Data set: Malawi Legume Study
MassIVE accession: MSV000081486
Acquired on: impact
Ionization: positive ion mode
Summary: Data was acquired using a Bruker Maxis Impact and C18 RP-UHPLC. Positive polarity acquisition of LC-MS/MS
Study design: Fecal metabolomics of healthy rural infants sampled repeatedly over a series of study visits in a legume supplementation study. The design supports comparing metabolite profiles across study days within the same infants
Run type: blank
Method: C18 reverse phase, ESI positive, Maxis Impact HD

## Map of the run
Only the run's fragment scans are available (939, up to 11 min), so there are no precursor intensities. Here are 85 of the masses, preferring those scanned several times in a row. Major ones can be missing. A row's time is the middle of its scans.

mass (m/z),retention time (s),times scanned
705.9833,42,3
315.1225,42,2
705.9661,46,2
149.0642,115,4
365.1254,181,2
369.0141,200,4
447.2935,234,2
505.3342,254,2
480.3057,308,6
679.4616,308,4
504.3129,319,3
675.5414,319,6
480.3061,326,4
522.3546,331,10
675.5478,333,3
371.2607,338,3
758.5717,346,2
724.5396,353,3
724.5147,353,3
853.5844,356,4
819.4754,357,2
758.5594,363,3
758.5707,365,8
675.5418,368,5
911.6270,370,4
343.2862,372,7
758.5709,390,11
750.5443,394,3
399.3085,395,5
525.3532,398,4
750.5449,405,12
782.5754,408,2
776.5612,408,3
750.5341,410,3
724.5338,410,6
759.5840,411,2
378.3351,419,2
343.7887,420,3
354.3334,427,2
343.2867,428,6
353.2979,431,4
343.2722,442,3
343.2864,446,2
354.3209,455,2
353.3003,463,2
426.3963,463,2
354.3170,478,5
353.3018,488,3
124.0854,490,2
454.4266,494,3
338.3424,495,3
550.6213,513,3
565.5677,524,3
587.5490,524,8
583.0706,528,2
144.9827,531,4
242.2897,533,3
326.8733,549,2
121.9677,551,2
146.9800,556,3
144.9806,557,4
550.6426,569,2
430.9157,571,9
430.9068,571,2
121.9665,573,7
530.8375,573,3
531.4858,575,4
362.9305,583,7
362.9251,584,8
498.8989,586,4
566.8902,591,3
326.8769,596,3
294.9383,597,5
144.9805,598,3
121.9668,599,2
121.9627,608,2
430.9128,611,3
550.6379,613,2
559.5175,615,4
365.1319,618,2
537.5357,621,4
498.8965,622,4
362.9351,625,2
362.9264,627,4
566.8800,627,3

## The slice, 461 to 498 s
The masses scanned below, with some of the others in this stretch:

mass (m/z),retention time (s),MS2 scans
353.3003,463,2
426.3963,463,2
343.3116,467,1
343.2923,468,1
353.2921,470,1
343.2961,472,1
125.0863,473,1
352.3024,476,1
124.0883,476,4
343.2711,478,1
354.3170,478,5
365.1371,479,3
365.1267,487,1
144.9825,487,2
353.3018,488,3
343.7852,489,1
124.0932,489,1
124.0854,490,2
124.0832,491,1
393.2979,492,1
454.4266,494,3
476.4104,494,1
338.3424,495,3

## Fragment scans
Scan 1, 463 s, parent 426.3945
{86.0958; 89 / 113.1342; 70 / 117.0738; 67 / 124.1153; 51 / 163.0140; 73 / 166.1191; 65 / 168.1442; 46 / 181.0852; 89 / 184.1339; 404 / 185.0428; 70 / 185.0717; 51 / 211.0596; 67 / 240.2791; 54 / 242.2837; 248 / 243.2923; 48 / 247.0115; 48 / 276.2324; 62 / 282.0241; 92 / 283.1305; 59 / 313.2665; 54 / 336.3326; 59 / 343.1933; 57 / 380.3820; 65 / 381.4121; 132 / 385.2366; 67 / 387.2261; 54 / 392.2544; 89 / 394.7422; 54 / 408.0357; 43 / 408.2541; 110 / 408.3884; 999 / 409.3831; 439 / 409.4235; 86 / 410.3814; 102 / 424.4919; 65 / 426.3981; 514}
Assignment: Tentative composition C26H52NO3+.

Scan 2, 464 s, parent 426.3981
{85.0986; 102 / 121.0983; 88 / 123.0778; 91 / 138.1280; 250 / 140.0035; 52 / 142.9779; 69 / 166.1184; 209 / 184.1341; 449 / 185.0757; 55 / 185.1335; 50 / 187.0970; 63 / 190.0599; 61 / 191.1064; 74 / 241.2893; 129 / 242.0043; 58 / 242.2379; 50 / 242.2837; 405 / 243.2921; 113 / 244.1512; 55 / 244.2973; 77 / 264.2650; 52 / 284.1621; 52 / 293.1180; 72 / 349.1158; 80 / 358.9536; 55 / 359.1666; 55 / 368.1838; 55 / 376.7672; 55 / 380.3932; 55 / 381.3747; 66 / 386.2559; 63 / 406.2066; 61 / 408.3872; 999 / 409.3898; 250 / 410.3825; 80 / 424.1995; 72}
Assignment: The ion is C26H52NO3+. This scan alone may not settle the call.

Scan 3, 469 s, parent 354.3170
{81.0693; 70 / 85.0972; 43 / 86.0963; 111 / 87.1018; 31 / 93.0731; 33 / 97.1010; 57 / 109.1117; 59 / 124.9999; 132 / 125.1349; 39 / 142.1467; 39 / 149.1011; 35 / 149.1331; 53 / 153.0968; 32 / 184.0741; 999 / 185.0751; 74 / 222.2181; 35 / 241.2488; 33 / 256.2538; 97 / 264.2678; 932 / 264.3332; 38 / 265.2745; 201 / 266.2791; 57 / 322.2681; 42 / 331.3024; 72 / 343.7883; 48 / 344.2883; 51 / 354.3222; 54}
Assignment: By mass alone: 149.1331 C11H17+, 97.1010 C7H13+, 86.0963 C5H12N+. No formula scored well. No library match.

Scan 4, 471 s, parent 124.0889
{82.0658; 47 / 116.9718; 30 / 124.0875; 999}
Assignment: Likely formula C6H9N3 ([M+H]+, ion C6H10N3+). (p = 0.80).
Fragment ions: 82.0658 = C5H8N+ (CH2N2 lost) | 124.0875 = C6H10N3+ (precursor)

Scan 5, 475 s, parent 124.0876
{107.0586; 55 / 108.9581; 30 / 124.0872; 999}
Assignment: Tentative composition C6H10N3+. This scan alone may not settle the call.

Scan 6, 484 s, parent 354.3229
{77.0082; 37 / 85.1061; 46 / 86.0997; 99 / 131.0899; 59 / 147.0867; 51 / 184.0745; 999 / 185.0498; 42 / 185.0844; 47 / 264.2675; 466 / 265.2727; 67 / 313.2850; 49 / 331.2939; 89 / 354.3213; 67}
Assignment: No formula scored well. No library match.

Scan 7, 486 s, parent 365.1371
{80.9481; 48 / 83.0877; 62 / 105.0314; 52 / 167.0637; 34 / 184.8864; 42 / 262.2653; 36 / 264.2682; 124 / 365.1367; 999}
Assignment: Tentative composition C20H22NaO5+. Another ion of the same compound would help confirm this.

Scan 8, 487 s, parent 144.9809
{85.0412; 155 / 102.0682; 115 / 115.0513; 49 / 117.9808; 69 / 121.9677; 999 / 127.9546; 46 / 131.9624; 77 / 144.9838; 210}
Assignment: Tentative composition C2H7ClO3P+. This scan alone may not settle the call. Some main peaks are unassigned, so the spectrum may be mixed.

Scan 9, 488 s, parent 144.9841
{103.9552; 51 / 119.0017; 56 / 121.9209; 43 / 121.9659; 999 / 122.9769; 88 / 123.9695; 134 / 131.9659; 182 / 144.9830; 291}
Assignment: Tentative composition C5H2N2NaS+. This scan alone may not settle the call. Some main peaks are unassigned, so the spectrum may be mixed.

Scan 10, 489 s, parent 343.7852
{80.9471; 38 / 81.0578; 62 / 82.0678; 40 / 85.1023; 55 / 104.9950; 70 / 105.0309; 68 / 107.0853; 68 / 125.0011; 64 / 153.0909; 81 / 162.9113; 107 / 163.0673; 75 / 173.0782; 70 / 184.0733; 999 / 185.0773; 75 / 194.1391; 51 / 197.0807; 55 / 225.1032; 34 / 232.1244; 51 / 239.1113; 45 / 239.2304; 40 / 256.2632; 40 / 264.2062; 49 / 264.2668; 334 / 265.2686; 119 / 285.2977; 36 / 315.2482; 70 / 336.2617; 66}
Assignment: By mass alone: 107.0853 C8H11+, 85.1023 C6H13+. No formula scored well. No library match.

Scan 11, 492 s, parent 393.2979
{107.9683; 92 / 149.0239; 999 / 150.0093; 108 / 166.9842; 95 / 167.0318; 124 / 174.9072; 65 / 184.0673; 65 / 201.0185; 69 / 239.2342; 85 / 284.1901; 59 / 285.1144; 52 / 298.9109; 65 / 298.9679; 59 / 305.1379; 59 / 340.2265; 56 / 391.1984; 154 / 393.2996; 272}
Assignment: Tentative composition C24H41O4+. This scan alone may not settle the call. (p = 0.85).
Fragment ions: 149.0239 = C8H5O3+ | 393.2996 = C24H41O4+ (precursor)

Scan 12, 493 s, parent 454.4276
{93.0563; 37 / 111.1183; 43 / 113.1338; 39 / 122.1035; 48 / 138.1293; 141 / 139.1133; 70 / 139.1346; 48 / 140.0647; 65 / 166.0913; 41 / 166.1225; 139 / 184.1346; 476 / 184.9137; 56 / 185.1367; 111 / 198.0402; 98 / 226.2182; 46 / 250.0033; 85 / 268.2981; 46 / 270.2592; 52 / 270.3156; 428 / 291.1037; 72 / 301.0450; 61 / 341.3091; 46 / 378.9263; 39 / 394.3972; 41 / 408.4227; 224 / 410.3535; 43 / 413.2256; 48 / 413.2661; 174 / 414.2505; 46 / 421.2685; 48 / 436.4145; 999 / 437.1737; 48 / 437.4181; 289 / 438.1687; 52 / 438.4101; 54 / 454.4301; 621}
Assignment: Neutral losses: H2O to 436.4145, CH2O2 to 408.4227. Formula candidates: C28H56NO3+, score 0.90. The first would be C28H55NO3 as [M+H]+. Assuming C28H56NO3+: assigned ions: 436.4145 C28H54NO2+, 408.4227 C27H54NO+, 270.3156 C18H40N+, 268.2981 C18H38N+, 226.2182 C14H28NO+, 184.1346 C10H18NO2+, 166.1225 C10H16NO+. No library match.

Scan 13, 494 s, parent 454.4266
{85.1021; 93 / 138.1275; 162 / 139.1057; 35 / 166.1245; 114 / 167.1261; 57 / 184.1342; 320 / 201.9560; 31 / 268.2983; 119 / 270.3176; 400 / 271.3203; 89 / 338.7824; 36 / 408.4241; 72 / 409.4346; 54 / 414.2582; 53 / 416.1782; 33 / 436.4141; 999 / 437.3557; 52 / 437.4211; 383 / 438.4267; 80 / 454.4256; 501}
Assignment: Tentatively 10-(octadecylamino)-10-oxodecanoic acid, CCCCCCCCCCCCCCCCCCNC(=O)CCCCCCCCC(=O)O or a related isomer (C28H55NO3, [M+H]+). (p = 0.64).
Fragment ions: 85.1021 = C6H13+ | 138.1275 = C9H16N+ | 184.1342 = C10H18NO2+ | 268.2983 = C18H38N+ | 270.3176 = C18H40N+ | 436.4141 = C28H54NO2+ (H2O lost) | 454.4256 = C28H56NO3+ (precursor)

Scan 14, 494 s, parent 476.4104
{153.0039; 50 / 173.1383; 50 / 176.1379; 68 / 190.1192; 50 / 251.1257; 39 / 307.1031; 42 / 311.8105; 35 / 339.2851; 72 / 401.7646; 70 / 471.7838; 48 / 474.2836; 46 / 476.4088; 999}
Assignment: Elutes with scan 13, and the two masses fit one molecule, C28H55NO3, as [M+H]+ there and [M+Na]+ here. So this ion is probably C28H55NNaO3+.

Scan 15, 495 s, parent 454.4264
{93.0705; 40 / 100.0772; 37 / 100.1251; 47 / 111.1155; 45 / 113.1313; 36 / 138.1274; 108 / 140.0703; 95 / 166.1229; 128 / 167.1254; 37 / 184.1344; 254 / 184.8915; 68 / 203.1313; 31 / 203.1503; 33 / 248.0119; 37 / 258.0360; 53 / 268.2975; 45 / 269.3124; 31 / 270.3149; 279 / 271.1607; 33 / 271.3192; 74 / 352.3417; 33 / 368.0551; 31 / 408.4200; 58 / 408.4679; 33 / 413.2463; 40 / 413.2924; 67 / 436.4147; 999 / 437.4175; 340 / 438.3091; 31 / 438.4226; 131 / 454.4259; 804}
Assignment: Tentatively 10-(octadecylamino)-10-oxodecanoic acid, CCCCCCCCCCCCCCCCCCNC(=O)CCCCCCCCC(=O)O or a related isomer (C28H55NO3, [M+H]+). (p = 0.63).
Fragment ions: 93.0705 = C7H9+ | 138.1274 = C9H16N+ | 140.0703 = C7H10NO2+ | 166.1229 = C10H16NO+ | 184.1344 = C10H18NO2+ | 270.3149 = C18H40N+ | 408.4200 = C27H54NO+ (CH2O2 lost) | 436.4147 = C28H54NO2+ (H2O lost) | 454.4259 = C28H56NO3+ (precursor)

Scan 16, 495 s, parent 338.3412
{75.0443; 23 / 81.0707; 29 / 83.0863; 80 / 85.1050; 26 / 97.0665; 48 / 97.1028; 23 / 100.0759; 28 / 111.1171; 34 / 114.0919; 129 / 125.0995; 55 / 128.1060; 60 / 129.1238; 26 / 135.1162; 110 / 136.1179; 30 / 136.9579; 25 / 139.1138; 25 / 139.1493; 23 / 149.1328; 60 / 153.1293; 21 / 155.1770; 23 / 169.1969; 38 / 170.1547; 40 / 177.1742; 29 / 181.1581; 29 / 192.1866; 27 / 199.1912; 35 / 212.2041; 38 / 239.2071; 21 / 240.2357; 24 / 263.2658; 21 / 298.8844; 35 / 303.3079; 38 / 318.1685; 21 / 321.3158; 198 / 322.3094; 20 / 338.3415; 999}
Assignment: Tentatively the lipid FA 22:1 amide (C22H43NO, [M+H]+). (p = 0.58).
Fragment ions: 81.0707 = C6H9+ | 83.0863 = C6H11+ | 100.0759 = C5H10NO+ | 111.1171 = C8H15+ | 114.0919 = C6H12NO+ | 128.1060 = C7H14NO+ | 135.1162 = C10H15+ | 139.1493 = C10H19+ | 149.1328 = C11H17+ | 170.1547 = C10H20NO+ | 181.1581 = C12H21O+ | 321.3158 = C22H41O+ (NH3 lost) | 322.3094 = C21H40NO+ (CH4 lost) | 338.3415 = C22H44NO+ (precursor)

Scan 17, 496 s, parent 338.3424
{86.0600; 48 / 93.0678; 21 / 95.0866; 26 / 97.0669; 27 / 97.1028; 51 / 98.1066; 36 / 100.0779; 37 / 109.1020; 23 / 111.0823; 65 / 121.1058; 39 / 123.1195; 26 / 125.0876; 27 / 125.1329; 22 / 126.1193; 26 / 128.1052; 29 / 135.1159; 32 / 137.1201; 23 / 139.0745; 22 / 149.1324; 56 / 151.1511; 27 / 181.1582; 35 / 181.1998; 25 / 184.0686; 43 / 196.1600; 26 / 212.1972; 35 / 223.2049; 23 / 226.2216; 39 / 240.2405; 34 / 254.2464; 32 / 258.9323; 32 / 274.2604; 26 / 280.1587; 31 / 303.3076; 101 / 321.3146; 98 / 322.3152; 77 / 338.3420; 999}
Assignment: The ion is C22H44NO+.

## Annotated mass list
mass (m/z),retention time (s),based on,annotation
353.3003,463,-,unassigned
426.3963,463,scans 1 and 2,tentatively C26H52NO3+
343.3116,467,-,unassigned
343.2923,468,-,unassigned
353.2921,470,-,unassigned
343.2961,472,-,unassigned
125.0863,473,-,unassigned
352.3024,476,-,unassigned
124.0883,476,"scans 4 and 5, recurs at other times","probably C6H9N3 [M+H]+ (perhaps background, or a peak's tail)"
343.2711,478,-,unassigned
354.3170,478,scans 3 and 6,unassigned
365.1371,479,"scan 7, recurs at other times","tentatively C20H22NaO5+ (perhaps background, or a peak's tail)"
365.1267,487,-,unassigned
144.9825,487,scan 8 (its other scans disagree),tentatively C2H7ClO3P+ (the spectrum may be mixed)
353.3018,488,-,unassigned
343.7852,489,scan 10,unassigned
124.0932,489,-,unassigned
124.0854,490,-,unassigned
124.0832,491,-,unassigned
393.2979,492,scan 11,tentatively C24H41O4+
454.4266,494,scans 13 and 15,"tentatively 10-(octadecylamino)-10-oxodecanoic acid or an isomer, C28H55NO3 [M+H]+, usually a lab contaminant"
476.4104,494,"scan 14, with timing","probably [M+Na]+ of the molecule that gives 454.4266 (tentatively 10-(octadecylamino)-10-oxodecanoic acid or an isomer), usually a lab contaminant"
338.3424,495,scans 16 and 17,"tentatively FA 22:1 amide, C22H43NO [M+H]+, usually a lab contaminant"

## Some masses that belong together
- At 494 s, 2 masses probably come from one molecule, tentatively 10-(octadecylamino)-10-oxodecanoic acid or an isomer (C28H55NO3), usually a lab contaminant: 454.4266 [M+H]+ and 476.4104 [M+Na]+.